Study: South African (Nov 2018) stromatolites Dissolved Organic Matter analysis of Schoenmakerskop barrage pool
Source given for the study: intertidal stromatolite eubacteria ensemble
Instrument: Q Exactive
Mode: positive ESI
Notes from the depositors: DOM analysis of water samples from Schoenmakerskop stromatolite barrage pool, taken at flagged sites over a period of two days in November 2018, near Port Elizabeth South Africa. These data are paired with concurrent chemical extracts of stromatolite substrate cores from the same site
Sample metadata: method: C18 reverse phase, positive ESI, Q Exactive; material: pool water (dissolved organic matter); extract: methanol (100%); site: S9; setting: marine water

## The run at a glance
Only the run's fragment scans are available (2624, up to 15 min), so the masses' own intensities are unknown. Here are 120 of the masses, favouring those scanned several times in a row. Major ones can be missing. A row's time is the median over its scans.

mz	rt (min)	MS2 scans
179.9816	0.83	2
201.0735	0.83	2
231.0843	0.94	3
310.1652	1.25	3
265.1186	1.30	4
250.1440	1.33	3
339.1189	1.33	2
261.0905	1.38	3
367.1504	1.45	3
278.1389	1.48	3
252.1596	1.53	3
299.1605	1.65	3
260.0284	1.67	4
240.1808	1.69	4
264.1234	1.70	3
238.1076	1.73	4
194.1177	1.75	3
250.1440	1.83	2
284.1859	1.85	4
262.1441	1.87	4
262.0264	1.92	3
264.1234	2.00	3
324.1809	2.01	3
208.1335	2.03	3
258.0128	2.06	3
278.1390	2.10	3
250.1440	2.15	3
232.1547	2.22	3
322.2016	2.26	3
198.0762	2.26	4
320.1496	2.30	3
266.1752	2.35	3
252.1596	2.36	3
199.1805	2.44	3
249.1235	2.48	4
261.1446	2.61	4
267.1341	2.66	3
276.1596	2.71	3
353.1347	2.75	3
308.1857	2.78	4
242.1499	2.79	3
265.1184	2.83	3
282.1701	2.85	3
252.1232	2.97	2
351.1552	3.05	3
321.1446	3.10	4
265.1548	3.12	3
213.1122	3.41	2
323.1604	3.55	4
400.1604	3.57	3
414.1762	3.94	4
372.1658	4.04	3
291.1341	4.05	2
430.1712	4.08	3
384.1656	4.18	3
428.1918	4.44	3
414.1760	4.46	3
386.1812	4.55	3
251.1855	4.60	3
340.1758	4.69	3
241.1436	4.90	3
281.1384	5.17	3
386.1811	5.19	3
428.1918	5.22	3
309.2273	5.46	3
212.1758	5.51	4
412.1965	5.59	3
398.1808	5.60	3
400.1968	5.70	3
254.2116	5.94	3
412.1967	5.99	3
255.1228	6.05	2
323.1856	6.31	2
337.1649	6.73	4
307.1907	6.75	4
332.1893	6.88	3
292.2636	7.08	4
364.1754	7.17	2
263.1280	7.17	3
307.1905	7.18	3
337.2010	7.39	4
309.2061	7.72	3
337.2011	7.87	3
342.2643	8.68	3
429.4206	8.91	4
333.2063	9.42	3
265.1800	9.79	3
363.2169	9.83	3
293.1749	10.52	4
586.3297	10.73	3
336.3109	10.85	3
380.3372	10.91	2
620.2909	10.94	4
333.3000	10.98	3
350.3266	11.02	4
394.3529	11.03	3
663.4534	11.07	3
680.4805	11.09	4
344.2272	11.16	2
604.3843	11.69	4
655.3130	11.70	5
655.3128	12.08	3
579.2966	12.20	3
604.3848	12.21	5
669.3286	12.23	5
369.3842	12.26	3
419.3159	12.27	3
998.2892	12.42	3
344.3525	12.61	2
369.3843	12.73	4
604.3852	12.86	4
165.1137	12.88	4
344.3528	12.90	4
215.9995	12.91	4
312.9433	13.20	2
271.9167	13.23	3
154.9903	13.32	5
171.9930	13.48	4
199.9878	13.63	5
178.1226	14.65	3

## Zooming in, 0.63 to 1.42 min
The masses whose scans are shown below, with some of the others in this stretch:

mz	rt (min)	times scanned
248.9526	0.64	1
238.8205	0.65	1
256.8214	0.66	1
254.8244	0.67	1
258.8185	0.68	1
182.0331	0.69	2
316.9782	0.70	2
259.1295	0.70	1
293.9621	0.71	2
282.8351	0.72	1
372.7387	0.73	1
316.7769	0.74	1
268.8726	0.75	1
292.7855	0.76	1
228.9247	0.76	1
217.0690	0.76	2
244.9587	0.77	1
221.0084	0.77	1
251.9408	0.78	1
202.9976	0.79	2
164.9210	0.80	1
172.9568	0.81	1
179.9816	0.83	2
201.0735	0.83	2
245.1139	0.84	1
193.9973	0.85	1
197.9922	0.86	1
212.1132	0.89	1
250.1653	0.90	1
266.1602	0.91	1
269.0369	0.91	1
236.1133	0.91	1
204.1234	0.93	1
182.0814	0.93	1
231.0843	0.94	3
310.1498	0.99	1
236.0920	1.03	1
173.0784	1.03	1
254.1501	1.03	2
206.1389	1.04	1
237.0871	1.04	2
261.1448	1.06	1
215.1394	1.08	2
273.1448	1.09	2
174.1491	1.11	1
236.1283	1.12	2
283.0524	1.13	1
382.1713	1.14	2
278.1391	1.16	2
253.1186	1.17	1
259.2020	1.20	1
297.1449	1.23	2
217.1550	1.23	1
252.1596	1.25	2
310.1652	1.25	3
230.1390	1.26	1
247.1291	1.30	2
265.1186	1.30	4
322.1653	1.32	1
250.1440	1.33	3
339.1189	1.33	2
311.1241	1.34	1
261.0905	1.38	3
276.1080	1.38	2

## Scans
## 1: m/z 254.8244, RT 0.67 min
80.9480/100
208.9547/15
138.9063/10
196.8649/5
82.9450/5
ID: Likely inorganic or metal-containing ion. Confidence 0.80.

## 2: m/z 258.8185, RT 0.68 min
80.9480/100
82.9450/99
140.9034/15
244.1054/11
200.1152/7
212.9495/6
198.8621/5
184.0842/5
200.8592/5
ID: Likely inorganic or metal-containing ion. Confidence 0.80.

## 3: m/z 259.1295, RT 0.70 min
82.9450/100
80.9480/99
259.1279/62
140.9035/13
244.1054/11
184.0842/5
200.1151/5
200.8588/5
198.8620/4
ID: Tentative composition C11H19N2O5+. This scan alone may not settle the call. Much of the strong signal is not assigned to this ion.

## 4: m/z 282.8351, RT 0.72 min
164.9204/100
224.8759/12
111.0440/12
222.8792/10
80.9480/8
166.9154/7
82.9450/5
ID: Likely inorganic or metal-containing ion. Confidence 0.80.

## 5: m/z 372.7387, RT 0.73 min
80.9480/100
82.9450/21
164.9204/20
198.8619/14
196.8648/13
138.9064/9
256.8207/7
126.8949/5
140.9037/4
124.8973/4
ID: Likely inorganic or metal-containing ion. Confidence 0.80.

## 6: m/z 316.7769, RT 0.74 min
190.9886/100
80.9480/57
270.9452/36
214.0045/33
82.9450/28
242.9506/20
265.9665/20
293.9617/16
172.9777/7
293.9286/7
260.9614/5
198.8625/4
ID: Likely inorganic or metal-containing ion. Confidence 0.65.

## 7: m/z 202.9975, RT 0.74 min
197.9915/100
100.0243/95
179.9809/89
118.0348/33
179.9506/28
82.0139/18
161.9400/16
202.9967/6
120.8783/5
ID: Probably not a sample metabolite as such: magnesium adduct ion, MgC4H7N2O4S+. Confidence 0.50.

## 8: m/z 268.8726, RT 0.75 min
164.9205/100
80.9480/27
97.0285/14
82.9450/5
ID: Likely inorganic or metal-containing ion. Confidence 0.80.

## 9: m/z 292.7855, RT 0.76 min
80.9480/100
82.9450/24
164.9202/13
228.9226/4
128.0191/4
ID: Likely inorganic or metal-containing ion. Confidence 0.80.

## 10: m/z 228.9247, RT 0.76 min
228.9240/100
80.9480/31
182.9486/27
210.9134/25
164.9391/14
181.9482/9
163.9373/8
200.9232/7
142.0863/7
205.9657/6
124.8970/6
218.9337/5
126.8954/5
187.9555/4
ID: Likely inorganic or metal-containing ion. Confidence 0.80.

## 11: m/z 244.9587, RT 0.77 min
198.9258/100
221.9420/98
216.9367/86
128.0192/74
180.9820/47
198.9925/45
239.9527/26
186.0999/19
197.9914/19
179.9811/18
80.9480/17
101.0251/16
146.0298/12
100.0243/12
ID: Likely inorganic or metal-containing ion. This scan alone may not settle the call. Confidence 0.76.

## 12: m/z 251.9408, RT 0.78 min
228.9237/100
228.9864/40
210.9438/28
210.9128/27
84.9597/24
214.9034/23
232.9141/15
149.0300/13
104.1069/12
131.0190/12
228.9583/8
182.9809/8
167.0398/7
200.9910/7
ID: Likely inorganic or metal-containing ion. Confidence 0.65.

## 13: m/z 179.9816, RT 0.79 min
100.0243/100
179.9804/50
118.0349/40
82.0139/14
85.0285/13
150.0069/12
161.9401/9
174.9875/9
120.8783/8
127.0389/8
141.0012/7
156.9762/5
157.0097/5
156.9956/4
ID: Neutral losses: SO3 to 100.0243.

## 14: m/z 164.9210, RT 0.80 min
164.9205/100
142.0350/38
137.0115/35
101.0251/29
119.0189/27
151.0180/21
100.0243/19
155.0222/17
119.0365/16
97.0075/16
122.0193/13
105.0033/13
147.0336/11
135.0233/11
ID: No confident match or formula.

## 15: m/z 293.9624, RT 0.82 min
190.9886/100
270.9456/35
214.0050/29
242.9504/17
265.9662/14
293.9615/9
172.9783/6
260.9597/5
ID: Likely inorganic or metal-containing ion. Confidence 0.80.

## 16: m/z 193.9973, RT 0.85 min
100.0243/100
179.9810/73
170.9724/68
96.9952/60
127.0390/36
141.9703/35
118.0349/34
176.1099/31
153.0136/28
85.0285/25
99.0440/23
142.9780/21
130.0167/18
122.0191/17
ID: By mass alone: 127.0390 C6H7O3+.

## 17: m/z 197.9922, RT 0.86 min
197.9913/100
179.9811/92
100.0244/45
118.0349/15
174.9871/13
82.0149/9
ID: Neutral losses: H2O to 179.9811, SO3 to 118.0349.

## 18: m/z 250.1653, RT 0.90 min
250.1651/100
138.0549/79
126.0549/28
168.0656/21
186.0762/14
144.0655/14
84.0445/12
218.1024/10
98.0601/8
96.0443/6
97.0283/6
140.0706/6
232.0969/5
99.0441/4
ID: No confident match or formula.

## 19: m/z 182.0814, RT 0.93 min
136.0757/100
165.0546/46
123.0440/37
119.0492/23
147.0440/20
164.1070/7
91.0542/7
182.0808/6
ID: C9H11NO3, seen as [M+H]+. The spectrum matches Tyrosine, NC(Cc1ccc(O)cc1)C(=O)O (MSI level 2).
Fragment ions: 91.0542: C7H7+ | 119.0492: C8H7O+ | 123.0440: C7H7O2+ | 136.0757: C8H10NO+ | 147.0440: C9H7O2+ | 165.0546: C9H9O3+ | 182.0808: C9H12NO3+ precursor

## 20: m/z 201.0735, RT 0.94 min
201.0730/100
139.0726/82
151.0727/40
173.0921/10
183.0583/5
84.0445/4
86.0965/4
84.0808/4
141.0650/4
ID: C7H14NaO5+; most likely C7H14O5 as [M+Na]+. No structure assigned. Confidence 0.86.
Fragment ions: 139.0726: C6H12NaO2+ | 201.0730: C7H14NaO5+ precursor

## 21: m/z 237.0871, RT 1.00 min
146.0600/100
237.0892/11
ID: Ion formula C11H13N2O4+; adduct and structure open. Confidence 0.99.
Fragment ions: 146.0600: C9H8NO+ | 237.0892: C11H13N2O4+ precursor
Candidates for C11H12N2O4 [M+H]+, with the chance of each: 0.34 3-(3-hydroxy-2-oxo-2,3-dihydro-1H-indol-3-yl)-alanine, NC(CC1(O)C(=O)Nc2ccccc21)C(=O)O | 0.06 O=C(O)C(Cc1c[nH]c2ccc(O)cc12)NO | 0.04 Formylkynurenine, NC(CC(=O)c1ccccc1NC=O)C(=O)O | 0.56 something else

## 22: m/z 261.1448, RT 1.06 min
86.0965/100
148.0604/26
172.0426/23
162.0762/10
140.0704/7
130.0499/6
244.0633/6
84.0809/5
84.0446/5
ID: [M+H]+ of C11H20N2O5; a weak lead is Isoleucylglutamate, CCC(C)C(N)C(=O)NC(CCC(=O)O)C(=O)O or something close to it. Confidence 0.52.
Fragment ions: 84.0446: C4H6NO+ | 84.0809: C5H10N+ | 86.0965: C5H12N+ | 130.0499: C5H8NO3+ | 140.0704: C7H10NO2+ | 148.0604: C5H10NO4+ | 162.0762: C6H12NO4+

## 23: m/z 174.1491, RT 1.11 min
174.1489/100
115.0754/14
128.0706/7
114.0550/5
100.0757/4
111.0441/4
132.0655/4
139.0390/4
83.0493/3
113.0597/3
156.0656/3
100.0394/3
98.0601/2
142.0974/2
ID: Ion formula C9H20NO2+; adduct and structure open.

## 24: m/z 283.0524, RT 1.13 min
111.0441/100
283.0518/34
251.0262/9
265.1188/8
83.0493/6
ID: Tentative formulas, best first: C17H12ClO2+ 0.82. Assuming C17H12ClO2+: assigned product ions: 251.0262 C16H8ClO+, 111.0441 C6H7O2+, 83.0493 C5H7O+.

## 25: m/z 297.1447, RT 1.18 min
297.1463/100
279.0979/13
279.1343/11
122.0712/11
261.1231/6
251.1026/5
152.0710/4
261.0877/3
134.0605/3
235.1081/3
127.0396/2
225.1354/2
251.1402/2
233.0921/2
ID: Tentative composition C15H17N6O+. This scan alone may not settle the call.

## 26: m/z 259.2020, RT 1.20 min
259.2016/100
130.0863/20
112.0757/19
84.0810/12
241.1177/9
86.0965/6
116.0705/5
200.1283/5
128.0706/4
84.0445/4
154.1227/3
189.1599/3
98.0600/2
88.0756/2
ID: Tentative composition C13H27N2O3+. Confidence 0.82.
Fragment ions: 84.0445: C4H6NO+ | 84.0810: C5H10N+ | 86.0965: C5H12N+ | 88.0756: C4H10NO+ | 98.0600: C5H8NO+ | 112.0757: C6H10NO+ | 116.0705: C5H10NO2+ | 128.0706: C6H10NO2+ | 130.0863: C6H12NO2+ | 154.1227: C9H16NO+ | 189.1599: C9H21N2O2+ | 200.1283: C10H18NO3+ | 259.2016: C13H27N2O3+ precursor

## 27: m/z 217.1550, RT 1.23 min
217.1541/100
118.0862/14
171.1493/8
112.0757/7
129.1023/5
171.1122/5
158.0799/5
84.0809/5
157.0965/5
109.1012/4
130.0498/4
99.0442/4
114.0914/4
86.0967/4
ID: C10H21N2O3+; most likely C10H20N2O3 as [M+H]+. No structure assigned. Confidence 0.80. Likely class: Carboxylic acids and derivatives.
Fragment ions: 84.0809: C5H10N+ | 86.0967: C5H12N+ | 99.0442: C5H7O2+ | 109.1012: C8H13+ | 112.0757: C6H10NO+ | 114.0914: C6H12NO+ | 118.0862: C5H12NO2+ | 129.1023: C6H13N2O+ | 130.0498: C5H8NO3+ | 157.0965: C7H13N2O2+ | 171.1122: C8H15N2O2+ | 171.1493: C9H19N2O+ | 217.1541: C10H21N2O3+ precursor

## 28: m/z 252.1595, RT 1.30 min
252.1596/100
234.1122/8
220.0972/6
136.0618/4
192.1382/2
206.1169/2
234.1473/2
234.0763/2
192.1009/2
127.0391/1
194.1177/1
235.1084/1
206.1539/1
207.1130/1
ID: Tentative composition C14H22NO3+.

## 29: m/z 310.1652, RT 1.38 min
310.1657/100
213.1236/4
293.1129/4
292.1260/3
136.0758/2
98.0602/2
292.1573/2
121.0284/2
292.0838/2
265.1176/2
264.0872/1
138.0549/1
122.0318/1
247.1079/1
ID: Tentative composition C16H24NO5+. This ion alone may not settle the call.

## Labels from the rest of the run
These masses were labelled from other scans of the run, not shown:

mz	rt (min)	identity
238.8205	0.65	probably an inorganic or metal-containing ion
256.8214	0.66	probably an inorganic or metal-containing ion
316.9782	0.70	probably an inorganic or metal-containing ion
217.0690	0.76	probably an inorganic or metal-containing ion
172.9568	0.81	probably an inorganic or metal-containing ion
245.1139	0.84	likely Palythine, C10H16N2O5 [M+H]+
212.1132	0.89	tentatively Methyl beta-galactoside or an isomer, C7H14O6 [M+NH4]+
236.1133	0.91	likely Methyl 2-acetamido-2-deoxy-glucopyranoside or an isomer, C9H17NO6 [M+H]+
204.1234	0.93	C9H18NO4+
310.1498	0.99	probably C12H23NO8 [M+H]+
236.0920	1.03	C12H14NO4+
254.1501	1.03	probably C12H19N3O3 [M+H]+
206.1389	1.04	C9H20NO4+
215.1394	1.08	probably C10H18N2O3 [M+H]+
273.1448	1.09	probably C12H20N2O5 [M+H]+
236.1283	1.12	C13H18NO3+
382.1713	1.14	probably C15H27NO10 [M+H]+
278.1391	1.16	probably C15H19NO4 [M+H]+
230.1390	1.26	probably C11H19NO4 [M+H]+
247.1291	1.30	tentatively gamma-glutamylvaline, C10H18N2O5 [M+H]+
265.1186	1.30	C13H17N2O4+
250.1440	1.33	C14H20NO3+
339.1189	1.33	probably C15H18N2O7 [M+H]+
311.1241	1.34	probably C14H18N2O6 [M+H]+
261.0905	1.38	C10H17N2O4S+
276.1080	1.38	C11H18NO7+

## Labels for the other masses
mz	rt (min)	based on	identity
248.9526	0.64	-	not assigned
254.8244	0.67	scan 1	probably an inorganic or metal-containing ion
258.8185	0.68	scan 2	probably an inorganic or metal-containing ion
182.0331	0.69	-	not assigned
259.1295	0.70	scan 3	tentatively C11H19N2O5+ (the spectrum may be mixed)
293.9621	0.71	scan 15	probably an inorganic or metal-containing ion
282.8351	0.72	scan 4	probably an inorganic or metal-containing ion
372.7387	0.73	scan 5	probably an inorganic or metal-containing ion
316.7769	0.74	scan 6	probably an inorganic or metal-containing ion
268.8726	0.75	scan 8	probably an inorganic or metal-containing ion
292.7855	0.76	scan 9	probably an inorganic or metal-containing ion
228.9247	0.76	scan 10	probably an inorganic or metal-containing ion
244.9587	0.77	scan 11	probably an inorganic or metal-containing ion
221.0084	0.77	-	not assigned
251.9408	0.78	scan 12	probably an inorganic or metal-containing ion
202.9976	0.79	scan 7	probably a magnesium adduct ion
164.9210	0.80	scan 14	not assigned
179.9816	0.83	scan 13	not assigned
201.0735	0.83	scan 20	probably C7H14O5 [M+Na]+
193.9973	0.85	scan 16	not assigned
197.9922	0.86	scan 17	not assigned
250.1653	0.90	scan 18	not assigned
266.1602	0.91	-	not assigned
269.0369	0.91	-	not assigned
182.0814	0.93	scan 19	putatively Tyrosine, C9H11NO3 [M+H]+
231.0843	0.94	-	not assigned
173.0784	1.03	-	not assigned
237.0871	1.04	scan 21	C11H13N2O4+
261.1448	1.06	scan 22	tentatively Isoleucylglutamate or an isomer, C11H20N2O5 [M+H]+
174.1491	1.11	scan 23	probably C9H20NO2+
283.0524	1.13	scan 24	not assigned
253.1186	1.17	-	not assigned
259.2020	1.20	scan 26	tentatively C13H27N2O3+
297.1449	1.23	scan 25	tentatively C15H17N6O+
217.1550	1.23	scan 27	probably C10H20N2O3 [M+H]+
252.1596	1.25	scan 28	tentatively C14H22NO3+
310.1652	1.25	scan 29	tentatively C16H24NO5+
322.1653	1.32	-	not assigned